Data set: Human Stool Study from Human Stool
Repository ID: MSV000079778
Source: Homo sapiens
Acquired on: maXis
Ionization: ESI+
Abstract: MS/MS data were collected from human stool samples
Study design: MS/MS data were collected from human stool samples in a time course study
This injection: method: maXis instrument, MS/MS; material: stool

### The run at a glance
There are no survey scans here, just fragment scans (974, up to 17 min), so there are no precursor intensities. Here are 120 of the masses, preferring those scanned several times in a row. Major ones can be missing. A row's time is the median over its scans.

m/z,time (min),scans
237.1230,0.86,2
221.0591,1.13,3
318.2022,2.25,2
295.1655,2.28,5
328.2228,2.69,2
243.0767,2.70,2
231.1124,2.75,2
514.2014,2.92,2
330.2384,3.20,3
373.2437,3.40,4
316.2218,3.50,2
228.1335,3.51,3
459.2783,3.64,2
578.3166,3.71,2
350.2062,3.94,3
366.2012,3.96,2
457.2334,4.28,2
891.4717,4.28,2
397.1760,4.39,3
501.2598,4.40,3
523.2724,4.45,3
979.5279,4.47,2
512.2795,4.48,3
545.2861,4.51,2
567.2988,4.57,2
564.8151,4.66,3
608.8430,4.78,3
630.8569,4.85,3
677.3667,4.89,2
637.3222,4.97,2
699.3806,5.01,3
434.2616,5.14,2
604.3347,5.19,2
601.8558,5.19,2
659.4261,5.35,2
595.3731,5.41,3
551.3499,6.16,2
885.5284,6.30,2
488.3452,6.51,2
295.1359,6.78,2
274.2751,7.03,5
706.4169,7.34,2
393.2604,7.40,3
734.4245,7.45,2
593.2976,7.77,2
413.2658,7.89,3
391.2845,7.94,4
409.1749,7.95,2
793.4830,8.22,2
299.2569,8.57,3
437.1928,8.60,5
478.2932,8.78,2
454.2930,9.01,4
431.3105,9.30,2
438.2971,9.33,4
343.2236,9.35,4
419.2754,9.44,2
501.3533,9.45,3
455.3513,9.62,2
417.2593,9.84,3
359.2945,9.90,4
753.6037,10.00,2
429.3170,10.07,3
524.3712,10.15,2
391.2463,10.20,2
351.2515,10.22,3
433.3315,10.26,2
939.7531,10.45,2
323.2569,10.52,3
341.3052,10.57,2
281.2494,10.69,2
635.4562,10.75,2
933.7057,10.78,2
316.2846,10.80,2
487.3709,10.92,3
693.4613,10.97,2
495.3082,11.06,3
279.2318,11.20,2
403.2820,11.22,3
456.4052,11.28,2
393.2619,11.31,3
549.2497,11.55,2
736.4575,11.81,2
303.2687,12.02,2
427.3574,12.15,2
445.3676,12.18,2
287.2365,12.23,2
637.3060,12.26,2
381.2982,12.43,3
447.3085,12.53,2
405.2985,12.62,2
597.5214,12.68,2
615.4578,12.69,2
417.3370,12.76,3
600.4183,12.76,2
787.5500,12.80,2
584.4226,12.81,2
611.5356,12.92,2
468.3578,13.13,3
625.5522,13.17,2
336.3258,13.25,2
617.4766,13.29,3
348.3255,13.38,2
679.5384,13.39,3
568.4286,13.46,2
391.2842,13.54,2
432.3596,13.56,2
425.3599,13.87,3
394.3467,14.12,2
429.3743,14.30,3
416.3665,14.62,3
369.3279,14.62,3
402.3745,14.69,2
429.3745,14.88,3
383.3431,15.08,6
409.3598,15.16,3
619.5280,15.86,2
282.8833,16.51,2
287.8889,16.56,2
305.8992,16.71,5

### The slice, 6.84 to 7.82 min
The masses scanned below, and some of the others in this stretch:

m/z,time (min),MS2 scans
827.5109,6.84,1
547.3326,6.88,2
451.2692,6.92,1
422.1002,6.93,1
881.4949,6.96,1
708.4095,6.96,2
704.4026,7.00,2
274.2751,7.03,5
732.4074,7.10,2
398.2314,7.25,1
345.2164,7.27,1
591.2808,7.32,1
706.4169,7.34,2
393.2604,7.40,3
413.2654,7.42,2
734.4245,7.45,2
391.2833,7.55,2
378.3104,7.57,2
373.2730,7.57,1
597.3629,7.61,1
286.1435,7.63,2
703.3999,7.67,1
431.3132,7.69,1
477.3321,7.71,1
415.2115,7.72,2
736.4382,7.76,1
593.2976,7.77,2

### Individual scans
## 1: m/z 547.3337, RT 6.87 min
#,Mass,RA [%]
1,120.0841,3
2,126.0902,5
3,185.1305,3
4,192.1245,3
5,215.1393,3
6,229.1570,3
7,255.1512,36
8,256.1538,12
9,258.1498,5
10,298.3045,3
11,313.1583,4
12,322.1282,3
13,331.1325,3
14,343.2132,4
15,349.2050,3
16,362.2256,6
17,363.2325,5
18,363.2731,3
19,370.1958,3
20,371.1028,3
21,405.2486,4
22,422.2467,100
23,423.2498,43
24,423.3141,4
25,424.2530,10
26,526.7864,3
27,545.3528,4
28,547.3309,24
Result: Ion formula probably C24H51O13+. A better scan would help confirm this. Some main peaks are unassigned, so the spectrum may be mixed.

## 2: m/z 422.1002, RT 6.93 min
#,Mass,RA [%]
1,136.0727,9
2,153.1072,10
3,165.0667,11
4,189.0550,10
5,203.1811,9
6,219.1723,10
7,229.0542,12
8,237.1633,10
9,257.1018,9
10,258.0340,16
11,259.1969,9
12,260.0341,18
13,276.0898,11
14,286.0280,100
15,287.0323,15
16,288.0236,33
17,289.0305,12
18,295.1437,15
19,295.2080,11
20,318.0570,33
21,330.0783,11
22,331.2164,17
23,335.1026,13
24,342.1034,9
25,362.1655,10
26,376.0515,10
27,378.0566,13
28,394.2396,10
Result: Best structure, with high confidence: O-Des[2-aminoethyl]-O-carboxymethyl dehydroamlodipine, CCOC(=O)c1c(COCC(=O)O)nc(C)c(C(=O)OC)c1-c1ccccc1Cl (C20H20ClNO7, [M+H]+).
Ranked candidates for C20H20ClNO7 [M+H]+:
O-Des[2-aminoethyl]-O-carboxymethyl dehydroamlodipine, CCOC(=O)c1c(COCC(=O)O)nc(C)c(C(=O)OC)c1-c1ccccc1Cl: 92%
none of these: 8%
Peak formulas, by exact mass:
165.0667 C7H14ClO2+
189.0550 C11H9O3+
237.1633 C18H21+
257.1018 C12H17O6+
258.0340 C14H9ClNO2+
260.0341 C10H11ClNO5+
286.0280 C15H9ClNO3+
335.1026 C18H20ClO4+ (C2HNO3 lost)

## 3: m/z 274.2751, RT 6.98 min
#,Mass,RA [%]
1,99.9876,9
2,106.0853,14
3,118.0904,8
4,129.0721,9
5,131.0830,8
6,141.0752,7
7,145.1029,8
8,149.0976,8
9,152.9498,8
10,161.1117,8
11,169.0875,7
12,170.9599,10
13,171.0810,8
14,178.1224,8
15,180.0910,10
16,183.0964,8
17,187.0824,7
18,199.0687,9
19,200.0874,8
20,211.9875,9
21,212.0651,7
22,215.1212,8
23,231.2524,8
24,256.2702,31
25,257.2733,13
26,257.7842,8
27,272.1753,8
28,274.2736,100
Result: Ion formula probably C16H36NO2+.

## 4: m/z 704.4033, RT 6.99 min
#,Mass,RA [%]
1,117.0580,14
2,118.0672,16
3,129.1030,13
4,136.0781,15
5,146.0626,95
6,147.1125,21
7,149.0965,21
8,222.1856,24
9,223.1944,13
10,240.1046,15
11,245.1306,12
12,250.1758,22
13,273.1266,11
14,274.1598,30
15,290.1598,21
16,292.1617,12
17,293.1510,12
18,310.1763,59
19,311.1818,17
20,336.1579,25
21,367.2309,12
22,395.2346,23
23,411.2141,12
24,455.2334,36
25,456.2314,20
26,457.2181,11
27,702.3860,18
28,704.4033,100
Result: Formula only (level 4): C45H51F2N3O2, [M+H]+.
Peak formulas, by exact mass:
118.0672 C5H9FNO+
129.1030 C6H13N2O+
136.0781 C5H11FNO2+
146.0626 C6H9FNO2+
147.1125 C6H15N2O2+
245.1306 C14H17N2O2+
292.1617 C16H20F2N3+
336.1579 C22H20F2N+
395.2346 C29H31O+
455.2334 C30H29F2N2+
457.2181 C33H29O2+
704.4033 C45H52F2N3O2+ precursor

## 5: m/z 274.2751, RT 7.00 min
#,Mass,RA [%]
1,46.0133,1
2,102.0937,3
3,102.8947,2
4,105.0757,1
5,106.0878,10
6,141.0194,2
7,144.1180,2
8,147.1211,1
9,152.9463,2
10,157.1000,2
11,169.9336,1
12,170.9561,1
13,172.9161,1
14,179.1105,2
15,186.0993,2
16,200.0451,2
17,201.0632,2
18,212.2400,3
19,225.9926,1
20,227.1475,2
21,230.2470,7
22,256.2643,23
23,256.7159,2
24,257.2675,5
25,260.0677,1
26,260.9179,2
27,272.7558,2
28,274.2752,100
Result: Ion formula probably C16H36NO2+.
Ranked candidates:
Palmitic acid, CCCCCCCCCCCCCCCC(=O)O as [M+NH4]+: 10%
Lauryldiethanolamine, CCCCCCCCCCCCN(CCO)CCO as [M+H]+: 4%
none of these: 86%
Peak formulas, by exact mass:
230.2470 C14H32NO+ (C2H4O lost)
256.2643 C16H34NO+ (H2O lost)
274.2752 C16H36NO2+ precursor

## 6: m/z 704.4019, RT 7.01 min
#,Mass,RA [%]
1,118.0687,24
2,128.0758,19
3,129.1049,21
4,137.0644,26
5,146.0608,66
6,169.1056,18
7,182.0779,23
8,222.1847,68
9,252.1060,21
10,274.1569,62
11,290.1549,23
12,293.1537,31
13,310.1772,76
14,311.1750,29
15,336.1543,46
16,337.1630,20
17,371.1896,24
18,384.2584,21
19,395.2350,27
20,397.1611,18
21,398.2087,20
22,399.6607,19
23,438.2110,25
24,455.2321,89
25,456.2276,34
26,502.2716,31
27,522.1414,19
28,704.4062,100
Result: Candidate ion formulas, none certain: C35H62NO11S+ 0.14. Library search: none.

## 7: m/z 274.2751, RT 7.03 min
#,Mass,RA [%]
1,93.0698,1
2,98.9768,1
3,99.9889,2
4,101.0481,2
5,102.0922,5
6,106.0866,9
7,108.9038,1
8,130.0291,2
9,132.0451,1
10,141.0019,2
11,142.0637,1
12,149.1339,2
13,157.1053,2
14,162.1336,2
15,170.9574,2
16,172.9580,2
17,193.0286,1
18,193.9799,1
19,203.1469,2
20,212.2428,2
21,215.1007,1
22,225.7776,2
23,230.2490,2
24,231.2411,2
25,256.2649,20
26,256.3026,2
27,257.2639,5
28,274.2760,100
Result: Ion formula probably C16H36NO2+.
Ranked candidates:
Palmitic acid, CCCCCCCCCCCCCCCC(=O)O as [M+NH4]+: 7%
Lauryldiethanolamine, CCCCCCCCCCCCN(CCO)CCO as [M+H]+: 4%
none of these: 89%
Peak formulas, by exact mass:
93.0698 C7H9+
102.0922 C5H12NO+
106.0866 C4H12NO2+
149.1339 C11H17+
230.2490 C14H32NO+ (C2H4O lost)
256.2649 C16H34NO+ (H2O lost)
274.2760 C16H36NO2+ precursor

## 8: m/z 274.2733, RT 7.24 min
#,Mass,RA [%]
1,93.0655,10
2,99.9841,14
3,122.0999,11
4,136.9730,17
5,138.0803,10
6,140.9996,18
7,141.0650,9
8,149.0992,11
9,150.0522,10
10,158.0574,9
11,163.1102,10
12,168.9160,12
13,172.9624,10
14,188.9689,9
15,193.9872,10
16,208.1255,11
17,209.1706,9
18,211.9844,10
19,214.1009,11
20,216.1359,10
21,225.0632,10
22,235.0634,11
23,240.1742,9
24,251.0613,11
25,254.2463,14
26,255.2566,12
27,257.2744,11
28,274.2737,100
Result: Ion formula probably C16H36NO2+. Some main peaks are unassigned, so the spectrum may be mixed.

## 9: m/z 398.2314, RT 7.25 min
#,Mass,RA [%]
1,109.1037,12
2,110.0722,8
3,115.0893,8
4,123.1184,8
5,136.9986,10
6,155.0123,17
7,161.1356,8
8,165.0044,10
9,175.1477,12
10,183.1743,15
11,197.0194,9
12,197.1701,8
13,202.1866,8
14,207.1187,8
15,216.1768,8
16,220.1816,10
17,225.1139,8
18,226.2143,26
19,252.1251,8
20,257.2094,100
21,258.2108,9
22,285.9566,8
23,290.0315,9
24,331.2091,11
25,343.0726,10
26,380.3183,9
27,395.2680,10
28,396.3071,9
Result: lysophosphatidylethanolamine; LPE 12:0; C17H36NO7P; [M+H]+.
Peak formulas, by exact mass:
175.1477 C13H19+
183.1743 C12H23O+
207.1187 C16H15+
257.2094 C15H29O3+

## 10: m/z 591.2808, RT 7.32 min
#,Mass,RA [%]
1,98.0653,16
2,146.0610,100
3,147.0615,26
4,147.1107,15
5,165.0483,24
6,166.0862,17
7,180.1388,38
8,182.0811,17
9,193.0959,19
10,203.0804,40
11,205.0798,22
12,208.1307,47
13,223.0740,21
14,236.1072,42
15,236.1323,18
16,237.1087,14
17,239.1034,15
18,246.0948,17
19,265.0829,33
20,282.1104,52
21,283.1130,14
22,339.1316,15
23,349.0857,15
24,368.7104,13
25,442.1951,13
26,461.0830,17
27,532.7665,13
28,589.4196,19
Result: No formula scored well. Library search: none.

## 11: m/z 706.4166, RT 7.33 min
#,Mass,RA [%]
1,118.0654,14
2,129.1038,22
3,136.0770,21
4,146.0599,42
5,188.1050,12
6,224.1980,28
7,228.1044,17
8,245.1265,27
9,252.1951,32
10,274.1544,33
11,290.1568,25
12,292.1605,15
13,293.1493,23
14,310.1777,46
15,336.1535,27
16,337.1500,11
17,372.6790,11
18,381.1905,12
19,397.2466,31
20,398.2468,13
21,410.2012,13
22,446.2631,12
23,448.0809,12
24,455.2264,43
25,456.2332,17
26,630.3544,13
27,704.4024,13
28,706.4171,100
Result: Small ions: 136.0770 C8H10NO+, 118.0654 C8H8N+. No formula scored well. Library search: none.

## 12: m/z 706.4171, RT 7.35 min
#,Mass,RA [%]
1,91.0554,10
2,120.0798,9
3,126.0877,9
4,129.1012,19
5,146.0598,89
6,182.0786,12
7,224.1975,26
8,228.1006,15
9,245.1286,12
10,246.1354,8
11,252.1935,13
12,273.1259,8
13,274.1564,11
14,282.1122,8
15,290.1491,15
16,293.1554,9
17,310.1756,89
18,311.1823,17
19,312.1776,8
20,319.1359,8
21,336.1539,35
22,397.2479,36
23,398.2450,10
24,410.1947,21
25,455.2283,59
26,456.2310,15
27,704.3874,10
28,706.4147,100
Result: Small ions: 91.0554 C7H7+. No formula scored well. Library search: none.

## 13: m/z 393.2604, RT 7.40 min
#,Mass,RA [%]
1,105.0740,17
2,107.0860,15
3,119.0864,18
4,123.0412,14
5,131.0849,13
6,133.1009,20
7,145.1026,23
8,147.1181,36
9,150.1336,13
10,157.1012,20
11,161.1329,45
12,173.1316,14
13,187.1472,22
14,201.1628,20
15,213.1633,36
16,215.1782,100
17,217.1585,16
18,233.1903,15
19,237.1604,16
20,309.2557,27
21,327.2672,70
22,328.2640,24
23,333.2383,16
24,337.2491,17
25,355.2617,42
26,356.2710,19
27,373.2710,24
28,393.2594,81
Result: Ion formula probably C21H38NaO5+.
Peak formulas, by exact mass:
107.0860 C8H11+
119.0864 C9H11+
123.0412 C5H8NaO2+
131.0849 C10H11+
133.1009 C10H13+
145.1026 C11H13+
147.1181 C11H15+
157.1012 C12H13+
161.1329 C12H17+
233.1903 C16H25O+
333.2383 C19H34NaO3+ (C2H4O2 lost)
393.2594 C21H38NaO5+ precursor

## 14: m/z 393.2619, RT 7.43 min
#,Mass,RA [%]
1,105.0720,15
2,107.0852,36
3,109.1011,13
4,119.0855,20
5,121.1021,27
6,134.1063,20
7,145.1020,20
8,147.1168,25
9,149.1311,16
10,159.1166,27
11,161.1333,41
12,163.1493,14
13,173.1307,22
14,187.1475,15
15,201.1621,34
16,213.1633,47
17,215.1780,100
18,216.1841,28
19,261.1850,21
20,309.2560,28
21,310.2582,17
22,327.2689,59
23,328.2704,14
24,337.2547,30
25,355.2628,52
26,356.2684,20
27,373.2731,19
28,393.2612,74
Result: Ion formula probably C21H38NaO5+.
Peak formulas, by exact mass:
107.0852 C8H11+
109.1011 C8H13+
119.0855 C9H11+
121.1021 C9H13+
145.1020 C11H13+
147.1168 C11H15+
159.1166 C12H15+
161.1333 C12H17+
163.1493 C12H19+
261.1850 C15H26NaO2+
393.2612 C21H38NaO5+ precursor

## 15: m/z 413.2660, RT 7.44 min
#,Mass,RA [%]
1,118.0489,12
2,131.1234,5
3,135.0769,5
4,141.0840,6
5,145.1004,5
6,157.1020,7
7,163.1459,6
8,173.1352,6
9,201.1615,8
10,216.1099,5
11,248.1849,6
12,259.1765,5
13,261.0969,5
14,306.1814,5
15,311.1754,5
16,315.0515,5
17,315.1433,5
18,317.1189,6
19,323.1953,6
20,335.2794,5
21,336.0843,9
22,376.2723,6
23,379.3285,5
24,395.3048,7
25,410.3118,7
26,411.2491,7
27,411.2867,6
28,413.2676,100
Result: Ion formula probably C24H38NaO4+. A better scan would help confirm this.

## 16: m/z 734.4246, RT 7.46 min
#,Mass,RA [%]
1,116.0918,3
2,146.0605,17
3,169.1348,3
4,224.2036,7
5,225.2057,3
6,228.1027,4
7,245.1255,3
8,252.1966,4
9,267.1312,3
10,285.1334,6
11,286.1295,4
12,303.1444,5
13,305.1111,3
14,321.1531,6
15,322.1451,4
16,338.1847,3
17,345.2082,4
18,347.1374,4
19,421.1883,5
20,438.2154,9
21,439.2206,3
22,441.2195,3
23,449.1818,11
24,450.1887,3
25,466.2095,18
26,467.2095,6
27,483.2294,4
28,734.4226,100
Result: Small ions: 169.1348 C9H17N2O+. Candidate ion formulas, none certain: C43H60NO9+ 0.09. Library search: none.

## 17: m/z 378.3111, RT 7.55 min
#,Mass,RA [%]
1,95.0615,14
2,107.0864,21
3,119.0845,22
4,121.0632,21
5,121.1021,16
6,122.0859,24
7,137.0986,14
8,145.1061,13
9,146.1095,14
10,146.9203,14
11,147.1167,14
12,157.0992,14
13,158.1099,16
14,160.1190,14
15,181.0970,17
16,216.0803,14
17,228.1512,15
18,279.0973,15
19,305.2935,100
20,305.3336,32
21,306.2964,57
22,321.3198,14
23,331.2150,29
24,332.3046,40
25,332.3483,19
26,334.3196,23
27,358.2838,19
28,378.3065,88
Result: Precursor loses CH2O2 to 332.3046. Small ions: 147.1167 C11H15+, 121.1021 C9H13+, 107.0864 C8H11+, 95.0615 C5H7N2+. No formula scored well. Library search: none.

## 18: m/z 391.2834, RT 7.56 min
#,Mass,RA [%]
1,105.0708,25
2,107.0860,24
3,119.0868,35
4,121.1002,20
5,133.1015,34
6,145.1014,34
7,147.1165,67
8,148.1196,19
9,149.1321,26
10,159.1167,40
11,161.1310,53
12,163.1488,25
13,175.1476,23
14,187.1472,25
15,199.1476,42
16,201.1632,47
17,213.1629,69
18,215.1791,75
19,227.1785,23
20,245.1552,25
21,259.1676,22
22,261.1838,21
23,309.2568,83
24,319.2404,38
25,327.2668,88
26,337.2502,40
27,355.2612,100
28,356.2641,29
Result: [M+H]+ of 12-Ketolithocholic acid (C24H38O4); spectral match. CC12C(=O)CC3C(CCC4CC(O)CCC43C)C1CCC2C(C)CCC(=O)O.
Peak formulas, by exact mass:
105.0708 C8H9+
107.0860 C8H11+
119.0868 C9H11+
121.1002 C9H13+
133.1015 C10H13+
145.1014 C11H13+
147.1165 C11H15+
149.1321 C11H17+
159.1167 C12H15+
163.1488 C12H19+
175.1476 C13H19+
187.1472 C14H19+
199.1476 C15H19+
201.1632 C15H21+
213.1629 C16H21+
215.1791 C16H23+
227.1785 C17H23+
245.1552 C16H21O2+
259.1676 C17H23O2+
261.1838 C17H25O2+
309.2568 C23H33+
319.2404 C24H31+
327.2668 C23H35O+ (CH2O2 + H2O lost)
337.2502 C24H33O+ (3 H2O lost)
355.2612 C24H35O2+ (2 H2O lost)

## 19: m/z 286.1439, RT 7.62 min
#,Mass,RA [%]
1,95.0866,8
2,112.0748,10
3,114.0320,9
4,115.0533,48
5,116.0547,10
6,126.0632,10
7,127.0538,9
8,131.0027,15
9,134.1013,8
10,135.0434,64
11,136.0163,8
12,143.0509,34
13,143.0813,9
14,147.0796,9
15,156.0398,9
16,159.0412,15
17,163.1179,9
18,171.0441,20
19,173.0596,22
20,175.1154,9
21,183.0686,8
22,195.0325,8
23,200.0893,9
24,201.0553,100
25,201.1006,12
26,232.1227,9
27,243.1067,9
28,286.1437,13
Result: The ion is C17H20NO3+. Likely class: Benzodioxoles.
Peak formulas, by exact mass:
95.0866 C7H11+
112.0748 C6H10NO+
115.0533 C9H7+
127.0538 C10H7+
135.0434 C8H7O2+
147.0796 C10H11O+
171.0441 C11H7O2+
173.0596 C11H9O2+
201.0553 C12H9O3+ (C5H11N lost)
286.1437 C17H20NO3+ precursor

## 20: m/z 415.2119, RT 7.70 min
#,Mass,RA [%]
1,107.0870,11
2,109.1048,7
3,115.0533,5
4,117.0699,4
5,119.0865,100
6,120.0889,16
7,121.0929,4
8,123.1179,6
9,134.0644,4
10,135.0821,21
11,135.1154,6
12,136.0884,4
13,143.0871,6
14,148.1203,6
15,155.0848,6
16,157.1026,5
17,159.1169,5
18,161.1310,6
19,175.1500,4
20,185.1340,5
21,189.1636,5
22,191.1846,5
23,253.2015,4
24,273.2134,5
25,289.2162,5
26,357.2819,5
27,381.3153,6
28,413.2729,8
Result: C24H31O6+; most likely C24H30O6 as [M+H]+. No structure assigned. A better scan would help confirm this.
Peak formulas, by exact mass:
115.0533 C9H7+
117.0699 C9H9+
119.0865 C9H11+
123.1179 C9H15+
155.0848 C12H11+
157.1026 C12H13+
159.1169 C12H15+
185.1340 C14H17+
189.1636 C14H21+

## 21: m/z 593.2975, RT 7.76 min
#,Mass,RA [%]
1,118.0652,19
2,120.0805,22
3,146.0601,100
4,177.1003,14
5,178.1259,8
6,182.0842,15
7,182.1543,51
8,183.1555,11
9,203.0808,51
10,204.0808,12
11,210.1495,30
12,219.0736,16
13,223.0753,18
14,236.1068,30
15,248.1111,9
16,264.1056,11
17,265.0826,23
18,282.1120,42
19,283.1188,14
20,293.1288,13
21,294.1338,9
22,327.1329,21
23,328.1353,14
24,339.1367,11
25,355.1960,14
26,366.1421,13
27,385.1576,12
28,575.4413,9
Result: Ion formula probably C32H41N4O7+.
Peak formulas, by exact mass:
118.0652 C8H8N+
120.0805 C8H10N+
146.0601 C9H8NO+
182.1543 C11H20NO+
203.0808 C11H11N2O2+
204.0808 C15H10N+
210.1495 C12H20NO2+
219.0736 C6H11N4O5+
223.0753 C15H11O2+
236.1068 C16H14NO+
265.0826 C12H13N2O5+
282.1120 C17H16NO3+
293.1288 C18H17N2O2+
294.1338 C15H20NO5+
328.1353 C22H18NO2+
355.1960 C16H27N4O5+

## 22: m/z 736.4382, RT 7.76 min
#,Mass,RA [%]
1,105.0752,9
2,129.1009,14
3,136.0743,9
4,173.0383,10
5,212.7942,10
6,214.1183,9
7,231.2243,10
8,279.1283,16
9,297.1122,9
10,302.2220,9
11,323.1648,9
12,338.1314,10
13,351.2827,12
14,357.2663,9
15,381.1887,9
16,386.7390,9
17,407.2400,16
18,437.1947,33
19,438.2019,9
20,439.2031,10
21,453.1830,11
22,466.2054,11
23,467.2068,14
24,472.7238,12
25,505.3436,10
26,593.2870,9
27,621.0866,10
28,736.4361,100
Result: Candidate ion formulas, none certain: C36H67NO12P+ 0.13. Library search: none.

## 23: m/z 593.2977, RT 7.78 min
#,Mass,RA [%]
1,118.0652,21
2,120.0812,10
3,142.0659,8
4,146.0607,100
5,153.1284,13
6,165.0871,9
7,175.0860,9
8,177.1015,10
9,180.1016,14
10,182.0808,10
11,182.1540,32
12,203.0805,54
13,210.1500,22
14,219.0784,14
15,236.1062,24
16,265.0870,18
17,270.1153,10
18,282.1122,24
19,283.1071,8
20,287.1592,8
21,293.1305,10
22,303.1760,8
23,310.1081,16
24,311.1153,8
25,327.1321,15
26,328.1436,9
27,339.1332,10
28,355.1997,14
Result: Ion formula probably C32H41N4O7+.
Peak formulas, by exact mass:
118.0652 C8H8N+
120.0812 C8H10N+
142.0659 C10H8N+
146.0607 C9H8NO+
153.1284 C10H17O+
165.0871 C5H13N2O4+
175.0860 C10H11N2O+
177.1015 C10H13N2O+
180.1016 C10H14NO2+
182.0808 C9H12NO3+
182.1540 C11H20NO+
203.0805 C11H11N2O2+
210.1500 C12H20NO2+
219.0784 C11H11N2O3+
236.1062 C16H14NO+
265.0870 C17H13O3+
282.1122 C17H16NO3+
283.1071 C16H15N2O3+
287.1592 C13H23N2O5+
303.1760 C22H23O+
310.1081 C18H16NO4+
328.1436 C21H18N3O+

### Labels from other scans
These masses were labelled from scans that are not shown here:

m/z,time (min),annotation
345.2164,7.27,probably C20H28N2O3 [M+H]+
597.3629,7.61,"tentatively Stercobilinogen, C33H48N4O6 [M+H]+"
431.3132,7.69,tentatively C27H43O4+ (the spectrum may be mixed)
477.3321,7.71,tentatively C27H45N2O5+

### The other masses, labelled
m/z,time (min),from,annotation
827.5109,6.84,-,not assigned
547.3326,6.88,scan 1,tentatively C24H51O13+ (the spectrum may be mixed)
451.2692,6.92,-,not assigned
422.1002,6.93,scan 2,"O-Des[2-aminoethyl]-O-carboxymethyl dehydroamlodipine, C20H20ClNO7 [M+H]+"
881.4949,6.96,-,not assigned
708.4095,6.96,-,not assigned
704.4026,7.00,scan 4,probably C45H51F2N3O2 [M+H]+
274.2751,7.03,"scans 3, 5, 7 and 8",tentatively C16H36NO2+
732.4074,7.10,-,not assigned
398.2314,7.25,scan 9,"LPE 12:0, C17H36NO7P [M+H]+"
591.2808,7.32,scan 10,not assigned
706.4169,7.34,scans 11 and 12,not assigned
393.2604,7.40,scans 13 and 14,tentatively C21H38NaO5+
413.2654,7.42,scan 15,tentatively C24H38NaO4+
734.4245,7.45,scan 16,not assigned
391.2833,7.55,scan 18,"putatively 12-Ketolithocholic acid, C24H38O4 [M+H]+"
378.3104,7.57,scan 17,not assigned
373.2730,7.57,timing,probably [M+H-H2O]+ of the molecule that gives 391.2833 (putatively 12-Ketolithocholic acid)
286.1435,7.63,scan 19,C17H20NO3+
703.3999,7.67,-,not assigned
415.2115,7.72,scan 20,probably C24H30O6 [M+H]+
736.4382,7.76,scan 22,not assigned
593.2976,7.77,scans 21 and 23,tentatively C32H41N4O7+

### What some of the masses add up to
- At 7.55 min, 2 masses probably come from one molecule, putatively 12-Ketolithocholic acid (C24H38O4): 391.2833 [M+H]+ and 373.2730 [M+H-H2O]+.